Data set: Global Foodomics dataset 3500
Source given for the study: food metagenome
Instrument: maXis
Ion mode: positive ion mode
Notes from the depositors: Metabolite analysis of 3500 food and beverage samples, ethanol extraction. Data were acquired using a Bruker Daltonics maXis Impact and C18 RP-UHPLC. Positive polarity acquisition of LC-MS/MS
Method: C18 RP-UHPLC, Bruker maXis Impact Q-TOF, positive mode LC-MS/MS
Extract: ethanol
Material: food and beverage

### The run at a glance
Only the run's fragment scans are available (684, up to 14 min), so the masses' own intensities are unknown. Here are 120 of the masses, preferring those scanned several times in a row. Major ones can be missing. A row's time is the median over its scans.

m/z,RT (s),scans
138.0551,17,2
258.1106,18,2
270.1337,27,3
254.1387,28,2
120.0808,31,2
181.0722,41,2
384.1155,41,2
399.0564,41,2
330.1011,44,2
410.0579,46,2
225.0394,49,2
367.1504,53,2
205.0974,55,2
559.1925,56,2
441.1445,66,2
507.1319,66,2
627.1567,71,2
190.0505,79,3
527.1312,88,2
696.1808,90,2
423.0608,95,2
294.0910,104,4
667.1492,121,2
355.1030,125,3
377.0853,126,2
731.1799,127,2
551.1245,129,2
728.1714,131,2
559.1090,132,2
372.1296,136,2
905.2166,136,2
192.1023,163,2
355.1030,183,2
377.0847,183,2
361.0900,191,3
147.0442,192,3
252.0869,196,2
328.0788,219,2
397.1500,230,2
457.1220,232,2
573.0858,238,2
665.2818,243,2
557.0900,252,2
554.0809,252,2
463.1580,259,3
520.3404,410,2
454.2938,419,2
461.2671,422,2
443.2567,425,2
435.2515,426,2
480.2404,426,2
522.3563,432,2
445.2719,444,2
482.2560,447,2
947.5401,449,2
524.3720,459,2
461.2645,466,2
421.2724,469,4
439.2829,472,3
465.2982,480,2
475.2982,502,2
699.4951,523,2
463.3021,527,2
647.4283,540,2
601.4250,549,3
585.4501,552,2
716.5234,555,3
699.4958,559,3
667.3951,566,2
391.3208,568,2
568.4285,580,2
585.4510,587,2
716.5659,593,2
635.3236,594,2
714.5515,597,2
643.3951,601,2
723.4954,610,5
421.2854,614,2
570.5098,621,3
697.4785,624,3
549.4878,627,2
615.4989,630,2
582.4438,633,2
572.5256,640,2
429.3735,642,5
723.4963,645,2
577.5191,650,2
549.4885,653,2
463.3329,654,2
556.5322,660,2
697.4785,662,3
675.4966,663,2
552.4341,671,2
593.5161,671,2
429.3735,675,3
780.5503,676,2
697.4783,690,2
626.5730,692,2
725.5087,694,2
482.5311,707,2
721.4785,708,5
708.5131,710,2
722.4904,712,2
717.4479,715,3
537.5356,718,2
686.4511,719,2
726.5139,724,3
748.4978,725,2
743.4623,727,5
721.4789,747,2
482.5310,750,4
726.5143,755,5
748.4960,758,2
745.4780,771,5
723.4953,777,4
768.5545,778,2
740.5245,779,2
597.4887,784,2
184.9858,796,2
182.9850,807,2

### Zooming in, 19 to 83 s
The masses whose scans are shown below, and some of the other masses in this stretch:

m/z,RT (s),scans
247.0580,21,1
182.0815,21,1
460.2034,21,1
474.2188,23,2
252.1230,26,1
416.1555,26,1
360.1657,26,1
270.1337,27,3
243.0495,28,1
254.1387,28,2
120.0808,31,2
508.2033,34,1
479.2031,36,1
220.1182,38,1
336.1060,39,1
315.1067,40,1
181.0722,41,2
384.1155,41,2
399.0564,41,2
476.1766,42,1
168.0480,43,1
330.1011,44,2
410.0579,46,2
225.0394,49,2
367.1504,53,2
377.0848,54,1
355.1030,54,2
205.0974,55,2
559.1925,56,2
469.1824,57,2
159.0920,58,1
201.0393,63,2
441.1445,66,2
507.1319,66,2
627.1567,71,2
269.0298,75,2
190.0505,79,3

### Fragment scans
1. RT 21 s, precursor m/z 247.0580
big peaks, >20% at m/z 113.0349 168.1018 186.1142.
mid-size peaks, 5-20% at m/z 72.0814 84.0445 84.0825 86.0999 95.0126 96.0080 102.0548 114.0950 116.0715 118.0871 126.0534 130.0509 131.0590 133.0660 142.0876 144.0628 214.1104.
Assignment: Ion formula probably C6H16O8P+. The call may need more than this one scan. Some main peaks are unassigned, so the spectrum may be mixed.

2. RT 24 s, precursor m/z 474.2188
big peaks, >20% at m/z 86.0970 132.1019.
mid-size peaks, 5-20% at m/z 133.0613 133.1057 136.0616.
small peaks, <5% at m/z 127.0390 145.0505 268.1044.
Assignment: Likely formula C19H31N5O9 ([M+H]+, ion C19H32N5O9+). This scan alone may not settle the call.
Assigned peaks:
86.0970 = C5H12N+
132.1019 = C6H14NO2+
133.0613 = C4H9N2O3+
Candidates for C19H31N5O9 [M+H]+, with the chance of each:
CC(C)C(N)C(=O)NC(CC(=O)O)C(=O)NCC(=O)N1CCCC1C(=O)NC(CO)C(=O)O (in silico) (13%)
none of these (87%)

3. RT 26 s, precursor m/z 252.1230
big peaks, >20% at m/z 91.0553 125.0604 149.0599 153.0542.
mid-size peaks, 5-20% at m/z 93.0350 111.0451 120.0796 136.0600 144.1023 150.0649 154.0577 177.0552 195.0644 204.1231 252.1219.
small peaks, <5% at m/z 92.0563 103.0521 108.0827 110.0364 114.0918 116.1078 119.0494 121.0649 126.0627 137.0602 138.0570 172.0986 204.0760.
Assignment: Likely formula C13H17NO4 ([M+H]+, ion C13H18NO4+).
Assigned peaks:
91.0553 = C7H7+
111.0451 = C6H7O2+
119.0494 = C8H7O+
125.0604 = C7H9O2+
136.0600 = C4H10NO4+
144.1023 = C7H14NO2+
149.0599 = C9H9O2+
153.0542 = C8H9O3+
177.0552 = C10H9O3+
252.1219 = C13H18NO4+ (precursor)

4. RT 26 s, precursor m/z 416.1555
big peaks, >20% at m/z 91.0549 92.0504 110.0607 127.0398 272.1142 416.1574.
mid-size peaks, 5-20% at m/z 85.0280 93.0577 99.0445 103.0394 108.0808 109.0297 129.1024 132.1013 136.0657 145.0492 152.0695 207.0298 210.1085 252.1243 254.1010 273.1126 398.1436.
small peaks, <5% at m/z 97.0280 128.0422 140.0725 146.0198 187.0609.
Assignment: Ion formula probably C18H26NO10+.
Assigned peaks:
85.0280 = C4H5O2+
91.0549 = C7H7+
92.0504 = C6H6N+
97.0280 = C5H5O2+
99.0445 = C5H7O2+
103.0394 = C4H7O3+
108.0808 = C7H10N+
110.0607 = C6H8NO+
127.0398 = C6H7O3+
132.1013 = C6H14NO2+
145.0492 = C6H9O4+
187.0609 = C8H11O5+
207.0298 = C10H7O5+
252.1243 = C13H18NO4+
272.1142 = C12H18NO6+
273.1126 = C16H17O4+
398.1436 = C18H24NO9+
416.1574 = C18H26NO10+ (precursor)

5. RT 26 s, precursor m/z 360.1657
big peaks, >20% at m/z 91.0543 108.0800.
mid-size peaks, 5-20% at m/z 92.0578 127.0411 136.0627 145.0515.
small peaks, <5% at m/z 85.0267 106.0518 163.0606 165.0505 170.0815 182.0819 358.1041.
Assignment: Ion formula probably C16H26NO8+. This ion alone may not settle the call.
Assigned peaks:
91.0543 = C7H7+
108.0800 = C7H10N+
127.0411 = C9H5N+•

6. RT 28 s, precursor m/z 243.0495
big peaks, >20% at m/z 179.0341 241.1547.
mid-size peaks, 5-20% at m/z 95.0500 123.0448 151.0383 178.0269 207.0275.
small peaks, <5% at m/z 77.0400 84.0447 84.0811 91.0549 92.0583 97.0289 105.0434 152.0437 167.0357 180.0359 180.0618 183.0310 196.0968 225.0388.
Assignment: Losses from the precursor: CH2O2 + H2O to 179.0341. Formula candidates: C10H11O7+, score 0.82. Top candidate: [M+H]+ of C10H10O7. If C10H11O7+: assigned ions: 179.0341 C9H7O4+, 151.0383 C8H7O3+, 123.0448 C7H7O2+, 95.0500 C6H7O+.

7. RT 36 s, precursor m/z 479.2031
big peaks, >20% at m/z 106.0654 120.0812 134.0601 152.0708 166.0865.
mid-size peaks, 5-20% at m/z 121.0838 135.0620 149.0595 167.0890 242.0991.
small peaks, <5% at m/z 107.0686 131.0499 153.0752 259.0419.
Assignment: Low-mass fragments fit 152.0708 C8H10NO2+, 120.0812 C8H10N+, 106.0654 C7H8N+.

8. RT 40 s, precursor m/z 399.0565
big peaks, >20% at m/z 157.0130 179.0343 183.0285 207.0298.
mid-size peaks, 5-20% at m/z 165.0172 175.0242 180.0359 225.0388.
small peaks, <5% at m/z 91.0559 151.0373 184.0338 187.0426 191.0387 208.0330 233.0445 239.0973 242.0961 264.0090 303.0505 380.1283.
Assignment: Ion formula probably C16H15O12+.
Assigned peaks:
157.0130 = C6H5O5+
175.0242 = C6H7O6+
179.0343 = C9H7O4+
183.0285 = C8H7O5+
207.0298 = C10H7O5+
225.0388 = C10H9O6+

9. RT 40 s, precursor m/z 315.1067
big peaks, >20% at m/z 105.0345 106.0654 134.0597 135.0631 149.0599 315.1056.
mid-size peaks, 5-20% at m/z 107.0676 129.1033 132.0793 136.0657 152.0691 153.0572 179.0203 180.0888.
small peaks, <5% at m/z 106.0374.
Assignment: Low-mass fragments fit 106.0654 C7H8N+. Formula candidates: C13H16N4NaO4+, score 0.08.

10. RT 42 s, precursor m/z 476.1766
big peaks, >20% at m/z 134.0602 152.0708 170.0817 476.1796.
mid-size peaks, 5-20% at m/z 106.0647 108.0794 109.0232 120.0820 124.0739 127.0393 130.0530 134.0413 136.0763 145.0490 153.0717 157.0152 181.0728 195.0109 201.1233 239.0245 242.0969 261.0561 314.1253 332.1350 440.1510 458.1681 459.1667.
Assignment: [M+H]+ of C20H29NO12; a weak lead is Cc1ncc(COC2OC(COC(=O)CC(C)(O)CC(=O)O)C(O)C(O)C2O)c(CO)c1O or something close to it.
Assigned peaks:
106.0647 = C7H8N+
127.0393 = C6H7O3+
134.0602 = C8H8NO+
136.0763 = C8H10NO+
145.0490 = C6H9O4+
152.0708 = C8H10NO2+
170.0817 = C8H12NO3+
242.0969 = C18H12N+
261.0561 = C17H9O3+
332.1350 = C14H22NO8+
458.1681 = C20H28NO11+
476.1796 = C20H30NO12+ (precursor)
Candidates for C20H29NO12 [M+H]+, with the chance of each:
Cc1ncc(COC2OC(COC(=O)CC(C)(O)CC(=O)O)C(O)C(O)C2O)c(CO)c1O (23%)
none of these (77%)

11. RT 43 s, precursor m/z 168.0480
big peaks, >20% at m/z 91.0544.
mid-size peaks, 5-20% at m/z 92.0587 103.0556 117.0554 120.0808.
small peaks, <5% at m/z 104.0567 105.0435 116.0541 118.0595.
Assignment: Formula candidates: C8H10NOS+, score 0.66. Top candidate: [M+H]+ of C8H9NOS. If C8H10NOS+: fragments: 120.0808 C8H10N+, 91.0544 C7H7+.

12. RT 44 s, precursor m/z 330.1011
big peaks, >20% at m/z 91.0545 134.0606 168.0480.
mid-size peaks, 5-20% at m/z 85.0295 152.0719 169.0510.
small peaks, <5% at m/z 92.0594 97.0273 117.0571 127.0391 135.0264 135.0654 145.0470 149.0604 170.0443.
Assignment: [M+H]+ of C14H19NO6S; a weak lead is Desulfobenzylglucosinolate, OCC1OC(SC(Cc2ccccc2)=NO)C(O)C(O)C1O or something close to it. Likely class: Organooxygen compounds.
Assigned peaks:
85.0295 = C4H5O2+
91.0545 = C7H7+
134.0606 = C8H8NO+
168.0480 = C8H10NOS+
Candidates for C14H19NO6S [M+H]+, with the chance of each:
Desulfobenzylglucosinolate, OCC1OC(SC(Cc2ccccc2)=NO)C(O)C(O)C1O (33%)
none of these (67%)

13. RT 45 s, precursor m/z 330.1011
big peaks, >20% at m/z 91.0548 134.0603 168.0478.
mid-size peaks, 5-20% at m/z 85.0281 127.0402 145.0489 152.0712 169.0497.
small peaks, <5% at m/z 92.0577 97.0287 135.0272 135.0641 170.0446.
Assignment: [M+H]+ of C14H19NO6S; a weak lead is Desulfobenzylglucosinolate, OCC1OC(SC(Cc2ccccc2)=NO)C(O)C(O)C1O or something close to it. Likely class: Organooxygen compounds.
Assigned peaks:
85.0281 = C4H5O2+
91.0548 = C7H7+
134.0603 = C8H8NO+
135.0272 = C8H7S+
145.0489 = C6H9O4+
152.0712 = C8H10NO2+
168.0478 = C8H10NOS+
Candidates for C14H19NO6S [M+H]+, with the chance of each:
Desulfobenzylglucosinolate, OCC1OC(SC(Cc2ccccc2)=NO)C(O)C(O)C1O (33%)
none of these (67%)

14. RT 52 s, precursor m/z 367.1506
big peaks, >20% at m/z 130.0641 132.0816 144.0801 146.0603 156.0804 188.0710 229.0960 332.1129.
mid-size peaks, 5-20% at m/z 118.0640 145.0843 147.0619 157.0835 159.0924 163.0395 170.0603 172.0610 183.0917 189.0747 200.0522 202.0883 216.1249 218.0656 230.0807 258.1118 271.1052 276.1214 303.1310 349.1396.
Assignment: [M+H]+ of C17H22N2O7, probably 1-beta-D-Glucopyranosyl-L-tryptophan, NC(Cc1cn(C2OC(CO)C(O)C(O)C2O)c2ccccc12)C(=O)O. Likely class: Nucleoside and nucleotide analogues.
Assigned peaks:
132.0816 = C9H10N+
144.0801 = C10H10N+
146.0603 = C9H8NO+
156.0804 = C11H10N+
159.0924 = C10H11N2+ tryptophan immonium
163.0395 = C9H7O3+
170.0603 = C11H8NO+
172.0610 = C7H10NO4+
183.0917 = C12H11N2+
188.0710 = C11H10NO2+
218.0656 = C8H12NO6+
230.0807 = C13H12NO3+
258.1118 = C15H16NO3+
303.1310 = C13H21NO7+•
332.1129 = C17H18NO6+
349.1396 = C17H21N2O6+
Candidates for C17H22N2O7 [M+H]+, with the chance of each:
1-beta-D-Glucopyranosyl-L-tryptophan, NC(Cc1cn(C2OC(CO)C(O)C(O)C2O)c2ccccc12)C(=O)O (71%)
Tryptophan 2-C-mannoside, NC(Cc1c(C2OC(CO)C(O)C(O)C2O)[nH]c2ccccc12)C(=O)O (9%)
none of these (20%)

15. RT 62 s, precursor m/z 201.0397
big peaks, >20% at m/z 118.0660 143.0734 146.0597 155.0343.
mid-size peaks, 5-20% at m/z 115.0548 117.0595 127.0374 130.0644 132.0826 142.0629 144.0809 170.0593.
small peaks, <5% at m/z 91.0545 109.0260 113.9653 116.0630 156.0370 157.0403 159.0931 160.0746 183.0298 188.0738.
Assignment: Likely formula C8H8O6 ([M+H]+, ion C8H9O6+). Some main peaks are unassigned, so the spectrum may be mixed.

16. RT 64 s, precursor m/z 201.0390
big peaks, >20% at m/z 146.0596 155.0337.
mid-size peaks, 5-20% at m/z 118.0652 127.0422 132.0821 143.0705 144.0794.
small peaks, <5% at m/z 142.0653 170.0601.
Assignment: Likely formula C8H8O6 ([M+H]+, ion C8H9O6+).
Assigned peaks:
155.0337 = C7H7O4+

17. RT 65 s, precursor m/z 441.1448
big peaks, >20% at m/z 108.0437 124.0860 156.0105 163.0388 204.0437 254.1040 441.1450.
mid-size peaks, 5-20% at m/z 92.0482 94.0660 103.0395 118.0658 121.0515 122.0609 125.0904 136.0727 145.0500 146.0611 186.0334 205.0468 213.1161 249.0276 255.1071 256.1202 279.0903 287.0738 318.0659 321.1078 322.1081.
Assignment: [M+H]+ of C18H24N4O7S, probably Cc1cc(C)nc(NS(=O)(=O)c2ccc(NC3OC(CO)C(O)C(O)C3O)cc2)n1. Likely class: Benzene and substituted derivatives.
Assigned peaks:
94.0660 = C6H8N+
103.0395 = C4H7O3+
108.0437 = C6H6NO+
118.0658 = C8H8N+
121.0515 = C5H5N4+
122.0609 = C7H8NO+
136.0727 = C3H10N3O3+
145.0500 = C6H9O4+
146.0611 = C9H8NO+
156.0105 = C4H4N4OS+•
163.0388 = C9H7O3+
287.0738 = C16H15O3S+
318.0659 = C12H16NO7S+ from *S(=O)(=O)c1ccc(NC2OC(CO)C(O)C(O)C2O)cc1
321.1078 = C15H17N2O6+
322.1081 = C11H20N3O6S+
441.1450 = C18H25N4O7S+ (precursor)
Candidates for C18H24N4O7S [M+H]+, with the chance of each:
Cc1cc(C)nc(NS(=O)(=O)c2ccc(NC3OC(CO)C(O)C(O)C3O)cc2)n1 (74%)
none of these (26%)

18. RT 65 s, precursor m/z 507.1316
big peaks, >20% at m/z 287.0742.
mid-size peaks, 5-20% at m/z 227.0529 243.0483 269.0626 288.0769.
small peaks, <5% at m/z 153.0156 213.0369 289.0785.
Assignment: Formula candidates: C23H24N4NaO6S+, score 0.10.

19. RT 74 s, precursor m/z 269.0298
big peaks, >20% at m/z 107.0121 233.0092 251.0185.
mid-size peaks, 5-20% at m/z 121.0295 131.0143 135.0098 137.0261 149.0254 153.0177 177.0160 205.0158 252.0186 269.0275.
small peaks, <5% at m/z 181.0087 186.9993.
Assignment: Losses from the precursor: H2O to 251.0185. Formula candidates: C12H8ClF2N2O+, score 0.76. Top candidate: [M+H]+ of C12H7ClF2N2O. If C12H8ClF2N2O+: peaks explained: 251.0185 C12H6ClF2N2+, 205.0158 C10H6ClN2O+.

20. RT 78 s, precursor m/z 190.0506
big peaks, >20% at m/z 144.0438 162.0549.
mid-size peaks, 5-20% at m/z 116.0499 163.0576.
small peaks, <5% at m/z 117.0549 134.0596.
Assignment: [M+H]+ of C10H7NO3, probably Kynurenic acid, O=C(O)c1cc(=O)c2ccccc2[nH]1. Likely class: Quinolines and derivatives.
Assigned peaks:
116.0499 = C8H6N+
144.0438 = C9H6NO+
162.0549 = C9H8NO2+
Candidates for C10H7NO3 [M+H]+, with the chance of each:
Kynurenic acid, O=C(O)c1cc(=O)c2ccccc2[nH]1 (80%)
8-hydroxy-2-quinolinecarboxylic acid, O=C(O)c1ccc2cccc(O)c2n1 (5%)
none of these (15%)

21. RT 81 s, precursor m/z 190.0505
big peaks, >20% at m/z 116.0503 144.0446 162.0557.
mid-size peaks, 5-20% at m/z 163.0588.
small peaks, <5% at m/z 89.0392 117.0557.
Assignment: [M+H]+ of C10H7NO3, probably Kynurenic acid, O=C(O)c1cc(=O)c2ccccc2[nH]1. Likely class: Quinolines and derivatives.
Assigned peaks:
116.0503 = C8H6N+
144.0446 = C9H6NO+
162.0557 = C9H8NO2+
Candidates for C10H7NO3 [M+H]+, with the chance of each:
Kynurenic acid, O=C(O)c1cc(=O)c2ccccc2[nH]1 (79%)
8-hydroxy-2-quinolinecarboxylic acid, O=C(O)c1ccc2cccc(O)c2n1 (5%)
none of these (16%)

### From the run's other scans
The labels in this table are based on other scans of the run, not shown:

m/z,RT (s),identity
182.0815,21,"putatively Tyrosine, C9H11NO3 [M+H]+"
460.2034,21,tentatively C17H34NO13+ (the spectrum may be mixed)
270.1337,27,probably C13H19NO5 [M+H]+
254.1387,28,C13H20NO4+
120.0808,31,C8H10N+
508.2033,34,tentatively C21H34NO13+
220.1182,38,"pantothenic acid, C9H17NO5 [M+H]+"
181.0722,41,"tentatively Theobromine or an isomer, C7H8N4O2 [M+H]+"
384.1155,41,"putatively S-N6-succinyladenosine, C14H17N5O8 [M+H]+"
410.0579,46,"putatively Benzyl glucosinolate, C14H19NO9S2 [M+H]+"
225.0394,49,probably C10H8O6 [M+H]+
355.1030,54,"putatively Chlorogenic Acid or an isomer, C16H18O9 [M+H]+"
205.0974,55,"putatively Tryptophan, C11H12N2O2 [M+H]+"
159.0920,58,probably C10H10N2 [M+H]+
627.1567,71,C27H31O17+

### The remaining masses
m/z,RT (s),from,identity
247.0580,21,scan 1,tentatively C6H16O8P+ (the spectrum may be mixed)
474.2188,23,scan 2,probably C19H31N5O9 [M+H]+
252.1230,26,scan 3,probably C13H17NO4 [M+H]+
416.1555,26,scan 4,tentatively C18H26NO10+
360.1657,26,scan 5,tentatively C16H26NO8+
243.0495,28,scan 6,no label
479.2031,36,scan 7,no label
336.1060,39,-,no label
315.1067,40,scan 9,no label
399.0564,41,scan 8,tentatively C16H15O12+
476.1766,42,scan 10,"tentatively Cc1ncc(COC2OC(COC(=O)CC(C)(O)CC(=O)O)C(O)C(O)C2O)c(CO)c1O or an isomer, C20H29NO12 [M+H]+"
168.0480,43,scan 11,no label
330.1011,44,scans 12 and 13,"tentatively Desulfobenzylglucosinolate or an isomer, C14H19NO6S [M+H]+"
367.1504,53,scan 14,"likely 1-beta-D-Glucopyranosyl-L-tryptophan, C17H22N2O7 [M+H]+"
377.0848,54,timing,probably [M+Na]+ of the molecule that gives 355.1030 (putatively Chlorogenic Acid or an isomer)
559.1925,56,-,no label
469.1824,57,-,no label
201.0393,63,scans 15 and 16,probably C8H8O6 [M+H]+ (the spectrum may be mixed)
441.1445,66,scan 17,"likely Cc1cc(C)nc(NS(=O)(=O)c2ccc(NC3OC(CO)C(O)C(O)C3O)cc2)n1, C18H24N4O7S [M+H]+"
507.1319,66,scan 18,no label
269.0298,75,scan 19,no label
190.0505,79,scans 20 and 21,"likely Kynurenic acid, C10H7NO3 [M+H]+"

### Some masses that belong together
- At 54 s, 2 masses probably come from one molecule, putatively Chlorogenic Acid or an isomer (C16H18O9): 355.1030 [M+H]+ and 377.0848 [M+Na]+.